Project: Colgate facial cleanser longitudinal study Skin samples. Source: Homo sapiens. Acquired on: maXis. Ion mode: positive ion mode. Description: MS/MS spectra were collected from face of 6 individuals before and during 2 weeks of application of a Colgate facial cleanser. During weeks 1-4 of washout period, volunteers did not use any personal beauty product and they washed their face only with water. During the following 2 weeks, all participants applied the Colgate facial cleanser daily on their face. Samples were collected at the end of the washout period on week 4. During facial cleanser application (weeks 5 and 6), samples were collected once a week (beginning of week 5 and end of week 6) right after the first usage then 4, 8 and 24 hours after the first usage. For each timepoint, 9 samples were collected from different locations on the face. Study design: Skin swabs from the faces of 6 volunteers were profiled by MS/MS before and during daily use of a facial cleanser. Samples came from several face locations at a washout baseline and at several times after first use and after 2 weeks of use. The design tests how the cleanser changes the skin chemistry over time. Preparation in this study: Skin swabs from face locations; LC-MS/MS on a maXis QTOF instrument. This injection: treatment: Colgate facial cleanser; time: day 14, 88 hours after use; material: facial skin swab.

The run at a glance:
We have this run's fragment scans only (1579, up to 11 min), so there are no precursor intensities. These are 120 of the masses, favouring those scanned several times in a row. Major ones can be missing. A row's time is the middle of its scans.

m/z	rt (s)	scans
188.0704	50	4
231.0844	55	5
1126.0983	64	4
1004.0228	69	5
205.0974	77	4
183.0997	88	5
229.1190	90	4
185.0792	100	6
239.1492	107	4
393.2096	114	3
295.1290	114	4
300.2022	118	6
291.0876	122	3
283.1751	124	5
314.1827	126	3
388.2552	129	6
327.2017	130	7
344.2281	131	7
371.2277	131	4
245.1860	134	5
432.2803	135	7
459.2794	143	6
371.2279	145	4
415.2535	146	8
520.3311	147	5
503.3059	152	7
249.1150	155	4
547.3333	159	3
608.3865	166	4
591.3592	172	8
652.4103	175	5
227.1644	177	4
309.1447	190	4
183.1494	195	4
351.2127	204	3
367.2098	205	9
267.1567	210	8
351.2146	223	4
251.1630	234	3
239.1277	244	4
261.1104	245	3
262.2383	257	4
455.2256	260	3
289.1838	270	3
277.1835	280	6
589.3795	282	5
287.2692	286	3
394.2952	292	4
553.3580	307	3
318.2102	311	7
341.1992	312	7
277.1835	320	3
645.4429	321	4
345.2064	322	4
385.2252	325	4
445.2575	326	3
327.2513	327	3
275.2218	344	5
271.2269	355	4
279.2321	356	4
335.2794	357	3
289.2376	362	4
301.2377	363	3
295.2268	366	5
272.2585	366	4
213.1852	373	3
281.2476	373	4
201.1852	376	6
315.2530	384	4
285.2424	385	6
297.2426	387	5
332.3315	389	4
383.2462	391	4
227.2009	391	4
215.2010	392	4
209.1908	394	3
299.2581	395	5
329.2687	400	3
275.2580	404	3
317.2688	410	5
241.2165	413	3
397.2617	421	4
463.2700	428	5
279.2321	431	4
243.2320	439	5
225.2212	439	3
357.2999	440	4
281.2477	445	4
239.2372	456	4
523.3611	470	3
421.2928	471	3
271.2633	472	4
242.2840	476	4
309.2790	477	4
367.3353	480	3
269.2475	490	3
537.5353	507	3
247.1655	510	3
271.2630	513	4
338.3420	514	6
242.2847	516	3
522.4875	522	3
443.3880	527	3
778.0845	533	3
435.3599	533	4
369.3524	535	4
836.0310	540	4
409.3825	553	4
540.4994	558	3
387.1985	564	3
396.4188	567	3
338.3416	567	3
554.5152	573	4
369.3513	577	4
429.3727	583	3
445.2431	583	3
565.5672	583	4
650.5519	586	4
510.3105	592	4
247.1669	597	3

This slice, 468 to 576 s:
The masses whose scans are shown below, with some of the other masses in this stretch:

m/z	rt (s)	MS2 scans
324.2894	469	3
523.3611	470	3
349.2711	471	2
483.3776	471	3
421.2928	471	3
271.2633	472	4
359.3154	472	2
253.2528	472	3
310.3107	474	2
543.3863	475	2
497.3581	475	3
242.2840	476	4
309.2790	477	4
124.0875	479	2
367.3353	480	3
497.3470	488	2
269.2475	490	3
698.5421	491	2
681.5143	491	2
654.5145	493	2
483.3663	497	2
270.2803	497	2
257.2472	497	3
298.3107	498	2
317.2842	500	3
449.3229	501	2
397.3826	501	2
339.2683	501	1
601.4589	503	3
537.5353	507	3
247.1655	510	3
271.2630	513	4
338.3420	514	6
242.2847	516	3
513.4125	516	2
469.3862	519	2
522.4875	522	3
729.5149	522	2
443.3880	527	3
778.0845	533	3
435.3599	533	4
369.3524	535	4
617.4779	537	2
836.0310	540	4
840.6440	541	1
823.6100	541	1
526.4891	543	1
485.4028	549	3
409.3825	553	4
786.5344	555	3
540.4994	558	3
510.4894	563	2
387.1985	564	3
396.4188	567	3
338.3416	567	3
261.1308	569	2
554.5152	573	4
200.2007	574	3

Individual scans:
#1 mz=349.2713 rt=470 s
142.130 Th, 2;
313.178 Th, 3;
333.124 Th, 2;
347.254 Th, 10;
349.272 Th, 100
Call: Ion formula probably C22H37O3+. This scan alone may not settle the call.

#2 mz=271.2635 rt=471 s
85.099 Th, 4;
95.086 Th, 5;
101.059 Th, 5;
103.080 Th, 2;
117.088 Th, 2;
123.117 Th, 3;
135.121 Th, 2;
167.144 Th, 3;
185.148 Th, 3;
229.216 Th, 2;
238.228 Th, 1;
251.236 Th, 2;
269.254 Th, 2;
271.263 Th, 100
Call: Ion formula probably C17H35O2+.

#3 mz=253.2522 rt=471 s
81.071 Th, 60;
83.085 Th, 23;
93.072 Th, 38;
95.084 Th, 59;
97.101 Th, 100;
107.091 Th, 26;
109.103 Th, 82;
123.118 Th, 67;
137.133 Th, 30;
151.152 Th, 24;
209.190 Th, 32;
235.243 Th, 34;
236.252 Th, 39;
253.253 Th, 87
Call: The ion is C17H33O+.
Chance of each structure for C17H34O2 [M+H-H2O]+: 18% 5-hydroxyheptadecan-2-one, CCCCCCCCCCCCC(O)CCC(C)=O | 5% 2-hydroxyheptadecan-4-one, CCCCCCCCCCCCCC(=O)CC(C)O | 77% none of these
Fragment ions: m/z 81.071 C6H9+ loss of C11H24O | m/z 83.085 C6H11+ loss of C11H22O | m/z 95.084 C7H11+ loss of C10H22O | m/z 97.101 C7H13+ loss of C10H20O | m/z 123.118 C9H15+ loss of C8H18O | m/z 137.133 C10H17+ loss of C7H16O | m/z 209.190 C14H25O+ loss of C3H8 | m/z 235.243 C17H31+ loss of H2O | m/z 253.253 precursor

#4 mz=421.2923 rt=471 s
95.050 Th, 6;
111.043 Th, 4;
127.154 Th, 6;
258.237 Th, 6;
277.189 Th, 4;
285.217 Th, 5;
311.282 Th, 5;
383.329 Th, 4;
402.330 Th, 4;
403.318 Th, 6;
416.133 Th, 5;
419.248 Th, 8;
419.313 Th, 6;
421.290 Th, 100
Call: Ion formula probably C23H42NaO5+. This ion alone may not settle the call.

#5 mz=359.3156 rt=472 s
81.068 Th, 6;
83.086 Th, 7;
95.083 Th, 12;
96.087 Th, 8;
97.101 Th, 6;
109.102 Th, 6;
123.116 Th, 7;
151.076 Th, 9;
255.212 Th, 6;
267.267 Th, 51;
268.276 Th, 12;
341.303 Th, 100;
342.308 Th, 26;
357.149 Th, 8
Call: A weak lead: MG 18:0, C21H42O4, [M+H]+.
Fragment ions: m/z 83.086 C6H11+ | m/z 97.101 C7H13+ | m/z 109.102 C8H13+ | m/z 123.116 C9H15+ | m/z 267.267 C18H35O+ loss of C3H8O3 | m/z 341.303 C21H41O3+ loss of H2O

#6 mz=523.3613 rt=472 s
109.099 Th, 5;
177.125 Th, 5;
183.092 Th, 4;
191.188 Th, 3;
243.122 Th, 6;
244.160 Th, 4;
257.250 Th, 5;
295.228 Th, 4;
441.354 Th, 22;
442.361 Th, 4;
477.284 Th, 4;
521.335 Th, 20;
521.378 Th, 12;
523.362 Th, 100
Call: Ion formula probably C28H52NaO7+. This scan alone may not settle the call.

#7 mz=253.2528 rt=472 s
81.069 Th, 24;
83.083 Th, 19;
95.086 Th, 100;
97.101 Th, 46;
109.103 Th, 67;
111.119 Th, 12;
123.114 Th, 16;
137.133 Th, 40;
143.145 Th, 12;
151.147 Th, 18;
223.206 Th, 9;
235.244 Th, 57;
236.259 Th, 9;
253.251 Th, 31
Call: Ion C17H33O+, likely [M+H]+ of C17H32O; structure open. This scan alone may not settle the call.
Fragment ions: m/z 81.069 C6H9+ loss of C11H24O | m/z 95.086 C7H11+ loss of C10H22O | m/z 97.101 C7H13+ loss of C10H20O | m/z 137.133 C10H17+ loss of C7H16O | m/z 151.147 C11H19+ loss of C6H14O | m/z 223.206 C15H27O+ loss of C2H6 | m/z 253.251 precursor

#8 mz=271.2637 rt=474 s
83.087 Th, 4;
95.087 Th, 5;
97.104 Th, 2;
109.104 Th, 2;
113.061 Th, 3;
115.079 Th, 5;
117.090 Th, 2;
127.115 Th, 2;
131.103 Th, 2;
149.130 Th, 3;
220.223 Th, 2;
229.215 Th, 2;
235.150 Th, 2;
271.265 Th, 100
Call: Ion C17H35O2+, likely [M+H]+ of C17H34O2; structure open.

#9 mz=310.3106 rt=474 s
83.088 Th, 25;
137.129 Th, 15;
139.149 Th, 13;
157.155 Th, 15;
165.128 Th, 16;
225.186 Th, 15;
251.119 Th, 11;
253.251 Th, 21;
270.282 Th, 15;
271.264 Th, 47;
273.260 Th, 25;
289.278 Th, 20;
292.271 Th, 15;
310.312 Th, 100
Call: Ion formula probably C20H40NO+. This scan alone may not settle the call.

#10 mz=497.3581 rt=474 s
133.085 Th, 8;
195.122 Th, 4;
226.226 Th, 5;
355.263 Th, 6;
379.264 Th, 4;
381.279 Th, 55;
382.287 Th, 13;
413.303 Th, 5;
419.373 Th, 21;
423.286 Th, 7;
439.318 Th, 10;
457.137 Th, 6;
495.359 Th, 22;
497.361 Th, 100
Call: The ion is C30H50NaO4+. This scan alone may not settle the call.

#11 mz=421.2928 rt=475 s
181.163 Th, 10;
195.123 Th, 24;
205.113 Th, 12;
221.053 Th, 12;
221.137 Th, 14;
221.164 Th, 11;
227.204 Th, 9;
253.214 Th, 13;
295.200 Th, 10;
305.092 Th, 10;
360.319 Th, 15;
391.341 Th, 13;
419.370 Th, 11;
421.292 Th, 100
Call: Ion formula probably C23H42NaO5+. This ion alone may not settle the call.

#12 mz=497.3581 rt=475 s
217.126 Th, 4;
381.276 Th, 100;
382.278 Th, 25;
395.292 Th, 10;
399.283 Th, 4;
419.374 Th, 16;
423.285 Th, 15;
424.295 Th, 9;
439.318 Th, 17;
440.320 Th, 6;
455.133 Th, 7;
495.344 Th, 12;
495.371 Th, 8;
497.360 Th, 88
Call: Ion C30H50NaO4+, likely [M+Na]+ of C30H50O4; structure open.
Fragment ions: m/z 381.276 C24H38NaO2+ loss of C6H12O2 | m/z 423.285 C26H40NaO3+ loss of C4H10O | m/z 497.360 precursor

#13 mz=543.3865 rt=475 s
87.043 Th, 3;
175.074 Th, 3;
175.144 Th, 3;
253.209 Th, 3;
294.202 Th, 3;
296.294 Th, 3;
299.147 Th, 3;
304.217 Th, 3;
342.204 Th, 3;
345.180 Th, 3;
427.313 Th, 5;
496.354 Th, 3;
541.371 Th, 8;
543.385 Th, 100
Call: Small ions: 87.043 C4H7O2+.

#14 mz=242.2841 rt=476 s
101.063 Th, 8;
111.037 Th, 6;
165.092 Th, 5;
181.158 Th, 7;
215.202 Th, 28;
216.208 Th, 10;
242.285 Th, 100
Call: Ion formula probably C16H36N+.

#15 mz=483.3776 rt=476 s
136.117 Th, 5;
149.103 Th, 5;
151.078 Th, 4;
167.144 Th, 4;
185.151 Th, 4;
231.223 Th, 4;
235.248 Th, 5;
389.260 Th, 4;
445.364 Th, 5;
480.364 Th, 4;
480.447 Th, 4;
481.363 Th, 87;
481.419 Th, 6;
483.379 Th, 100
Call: Ion formula probably C30H52NaO3+. This scan alone may not settle the call.

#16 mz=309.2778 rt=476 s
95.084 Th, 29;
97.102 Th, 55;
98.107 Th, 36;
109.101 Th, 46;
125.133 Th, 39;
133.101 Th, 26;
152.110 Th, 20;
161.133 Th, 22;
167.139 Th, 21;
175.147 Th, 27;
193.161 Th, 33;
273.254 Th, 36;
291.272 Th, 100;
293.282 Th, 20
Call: The ion is C20H37O2+.

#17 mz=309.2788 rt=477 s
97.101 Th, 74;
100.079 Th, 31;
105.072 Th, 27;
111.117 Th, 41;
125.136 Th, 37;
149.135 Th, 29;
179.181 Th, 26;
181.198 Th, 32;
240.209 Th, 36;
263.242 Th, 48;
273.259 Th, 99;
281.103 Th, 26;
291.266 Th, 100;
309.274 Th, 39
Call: The ion is C20H37O2+.

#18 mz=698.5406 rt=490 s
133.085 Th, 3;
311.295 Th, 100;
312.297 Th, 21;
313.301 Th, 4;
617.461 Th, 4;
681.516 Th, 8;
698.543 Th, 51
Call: Ion C36H76NO11+, likely [M+NH4]+ of C36H72O11; structure open. Class: Fatty Acyls.
Chance of each structure for C36H72O11 [M+NH4]+: 49% CCCCCCCCCCCCCCCCCC(=O)OCCOCCOCCOCCOCCOCCOCCOCCOCCO | 51% none of these
Fragment ions: m/z 311.295 C20H39O2+ | m/z 617.461 C34H65O9+ | m/z 681.516 C36H73O11+ loss of NH3 | m/z 698.543 precursor

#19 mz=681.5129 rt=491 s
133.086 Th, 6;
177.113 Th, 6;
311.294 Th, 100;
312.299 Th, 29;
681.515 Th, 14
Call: Appears at about the same time as scan 18, and the two masses fit one molecule, C36H72O11, as [M+NH4]+ there and [M+H]+ here. Tentatively CCCCCCCCCCCCCCCCCC(=O)OCCOCCOCCOCCOCCOCCOCCOCCOCCO or a related isomer (C36H72O11, [M+H]+). Class: Fatty Acyls.
Fragment ions: m/z 133.086 C6H13O3+ | m/z 177.113 C8H17O4+ | m/z 311.294 C20H39O2+ | m/z 681.515 precursor

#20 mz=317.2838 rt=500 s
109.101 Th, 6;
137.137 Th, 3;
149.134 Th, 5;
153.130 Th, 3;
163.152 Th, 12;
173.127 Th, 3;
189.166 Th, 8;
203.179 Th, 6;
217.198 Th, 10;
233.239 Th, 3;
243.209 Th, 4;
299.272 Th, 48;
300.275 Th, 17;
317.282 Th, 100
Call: The ion is C22H37O+.
Fragment ions: m/z 109.101 C8H13+ | m/z 203.179 C15H23+ loss of C7H14O | m/z 243.209 C18H27+ loss of C4H10O | m/z 299.272 C22H35+ loss of H2O | m/z 317.282 precursor

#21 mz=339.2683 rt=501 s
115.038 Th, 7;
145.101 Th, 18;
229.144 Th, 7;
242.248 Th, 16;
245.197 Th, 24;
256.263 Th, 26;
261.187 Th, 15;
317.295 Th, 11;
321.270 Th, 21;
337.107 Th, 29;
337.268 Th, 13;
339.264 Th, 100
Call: Ion formula probably C22H36NaO+. This ion alone may not settle the call.

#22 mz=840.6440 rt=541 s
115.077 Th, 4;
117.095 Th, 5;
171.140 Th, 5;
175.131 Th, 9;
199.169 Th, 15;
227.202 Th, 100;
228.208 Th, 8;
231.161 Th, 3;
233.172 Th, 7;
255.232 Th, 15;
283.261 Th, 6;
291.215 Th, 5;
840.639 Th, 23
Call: Tentatively CCCCCCCCCCCC(=O)OCCOCCOCCOCCOCCOCCOCCOCCOCCOCCOC(=O)CCCCCCCCCCC or a related isomer (C44H86O13, [M+NH4]+).
Chance of each structure for C44H86O13 [M+NH4]+: 39% CCCCCCCCCCCC(=O)OCCOCCOCCOCCOCCOCCOCCOCCOCCOCCOC(=O)CCCCCCCCCCC | 7% CCCCCCCCCCCCCC(=O)OCCOCCOCCOCCOCCOCCOCCOCCOCCOCCOC(=O)CCCCCCCCC (in silico) | 54% none of these
Fragment ions: m/z 175.131 C9H19O3+ | m/z 199.169 C12H23O2+ | m/z 227.202 C14H27O2+ | m/z 255.232 C16H31O2+ | m/z 283.261 C18H35O2+ | m/z 291.215 C15H31O5+ | m/z 840.639 precursor

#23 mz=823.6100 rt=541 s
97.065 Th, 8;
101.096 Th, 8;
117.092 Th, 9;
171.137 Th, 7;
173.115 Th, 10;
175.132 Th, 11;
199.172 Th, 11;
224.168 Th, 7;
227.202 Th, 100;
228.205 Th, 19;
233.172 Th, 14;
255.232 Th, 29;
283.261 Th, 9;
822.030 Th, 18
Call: The ion is C44H87O13+. This ion alone may not settle the call.

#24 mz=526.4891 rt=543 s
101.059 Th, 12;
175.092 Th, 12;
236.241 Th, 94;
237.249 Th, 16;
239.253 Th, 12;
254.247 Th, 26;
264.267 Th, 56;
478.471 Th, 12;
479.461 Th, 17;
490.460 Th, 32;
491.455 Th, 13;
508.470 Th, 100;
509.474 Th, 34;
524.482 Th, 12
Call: Neutral losses: H2O + NH3 to 491.455.

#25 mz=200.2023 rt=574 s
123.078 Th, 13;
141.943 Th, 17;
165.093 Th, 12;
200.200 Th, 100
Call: The ion is C12H26NO+. This scan alone may not settle the call.

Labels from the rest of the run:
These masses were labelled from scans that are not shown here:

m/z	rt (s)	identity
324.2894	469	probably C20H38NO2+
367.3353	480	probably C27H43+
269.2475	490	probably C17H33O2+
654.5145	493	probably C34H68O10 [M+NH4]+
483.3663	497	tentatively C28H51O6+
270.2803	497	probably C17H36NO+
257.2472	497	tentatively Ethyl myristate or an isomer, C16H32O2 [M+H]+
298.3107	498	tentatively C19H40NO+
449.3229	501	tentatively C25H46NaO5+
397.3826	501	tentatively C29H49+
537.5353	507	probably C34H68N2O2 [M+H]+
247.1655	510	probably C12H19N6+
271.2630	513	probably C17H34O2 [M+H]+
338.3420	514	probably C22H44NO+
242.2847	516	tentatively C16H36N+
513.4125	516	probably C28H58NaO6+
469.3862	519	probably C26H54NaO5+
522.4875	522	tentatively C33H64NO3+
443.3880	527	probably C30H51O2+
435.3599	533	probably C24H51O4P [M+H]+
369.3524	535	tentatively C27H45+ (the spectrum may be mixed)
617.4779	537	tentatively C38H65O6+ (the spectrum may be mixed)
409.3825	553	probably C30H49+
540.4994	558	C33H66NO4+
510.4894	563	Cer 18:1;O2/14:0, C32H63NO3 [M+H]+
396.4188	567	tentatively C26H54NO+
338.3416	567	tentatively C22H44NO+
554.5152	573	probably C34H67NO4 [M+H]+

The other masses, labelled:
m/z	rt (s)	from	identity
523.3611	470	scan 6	tentatively C28H52NaO7+
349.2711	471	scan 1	tentatively C22H37O3+
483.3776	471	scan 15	tentatively C30H52NaO3+
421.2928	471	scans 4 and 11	tentatively C23H42NaO5+
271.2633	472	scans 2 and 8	probably C17H34O2 [M+H]+
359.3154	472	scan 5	tentatively MG 18:0, C21H42O4 [M+H]+
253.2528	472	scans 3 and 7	probably C17H32O [M+H]+
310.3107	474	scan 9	tentatively C20H40NO+
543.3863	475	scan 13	unlabelled
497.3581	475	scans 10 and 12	probably C30H50O4 [M+Na]+
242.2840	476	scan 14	tentatively C16H36N+
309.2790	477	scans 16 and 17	probably C20H37O2+
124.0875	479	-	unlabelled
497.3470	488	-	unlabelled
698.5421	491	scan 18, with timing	probably [M+NH4]+ of the molecule that gives 681.5143 (C36H72O11), usually a lab contaminant
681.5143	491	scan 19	tentatively CCCCCCCCCCCCCCCCCC(=O)OCCOCCOCCOCCOCCOCCOCCOCCOCCO or an isomer, C36H72O11 [M+H]+, usually a lab contaminant
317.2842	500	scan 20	C22H37O+
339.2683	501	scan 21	tentatively C22H36NaO+
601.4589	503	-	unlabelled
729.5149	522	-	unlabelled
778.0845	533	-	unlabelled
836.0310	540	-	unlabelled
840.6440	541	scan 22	tentatively CCCCCCCCCCCC(=O)OCCOCCOCCOCCOCCOCCOCCOCCOCCOCCOC(=O)CCCCCCCCCCC or an isomer, C44H86O13 [M+NH4]+, usually a lab contaminant
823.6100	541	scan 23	probably C44H87O13+
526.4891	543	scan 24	unlabelled
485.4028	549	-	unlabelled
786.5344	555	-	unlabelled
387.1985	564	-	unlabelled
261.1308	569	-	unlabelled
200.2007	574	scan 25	probably C12H26NO+

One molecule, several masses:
- At 491 s, 2 masses probably come from one molecule, tentatively CCCCCCCCCCCCCCCCCC(=O)OCCOCCOCCOCCOCCOCCOCCOCCOCCO or an isomer (C36H72O11), usually a lab contaminant: 681.5143 [M+H]+ and 698.5421 [M+NH4]+.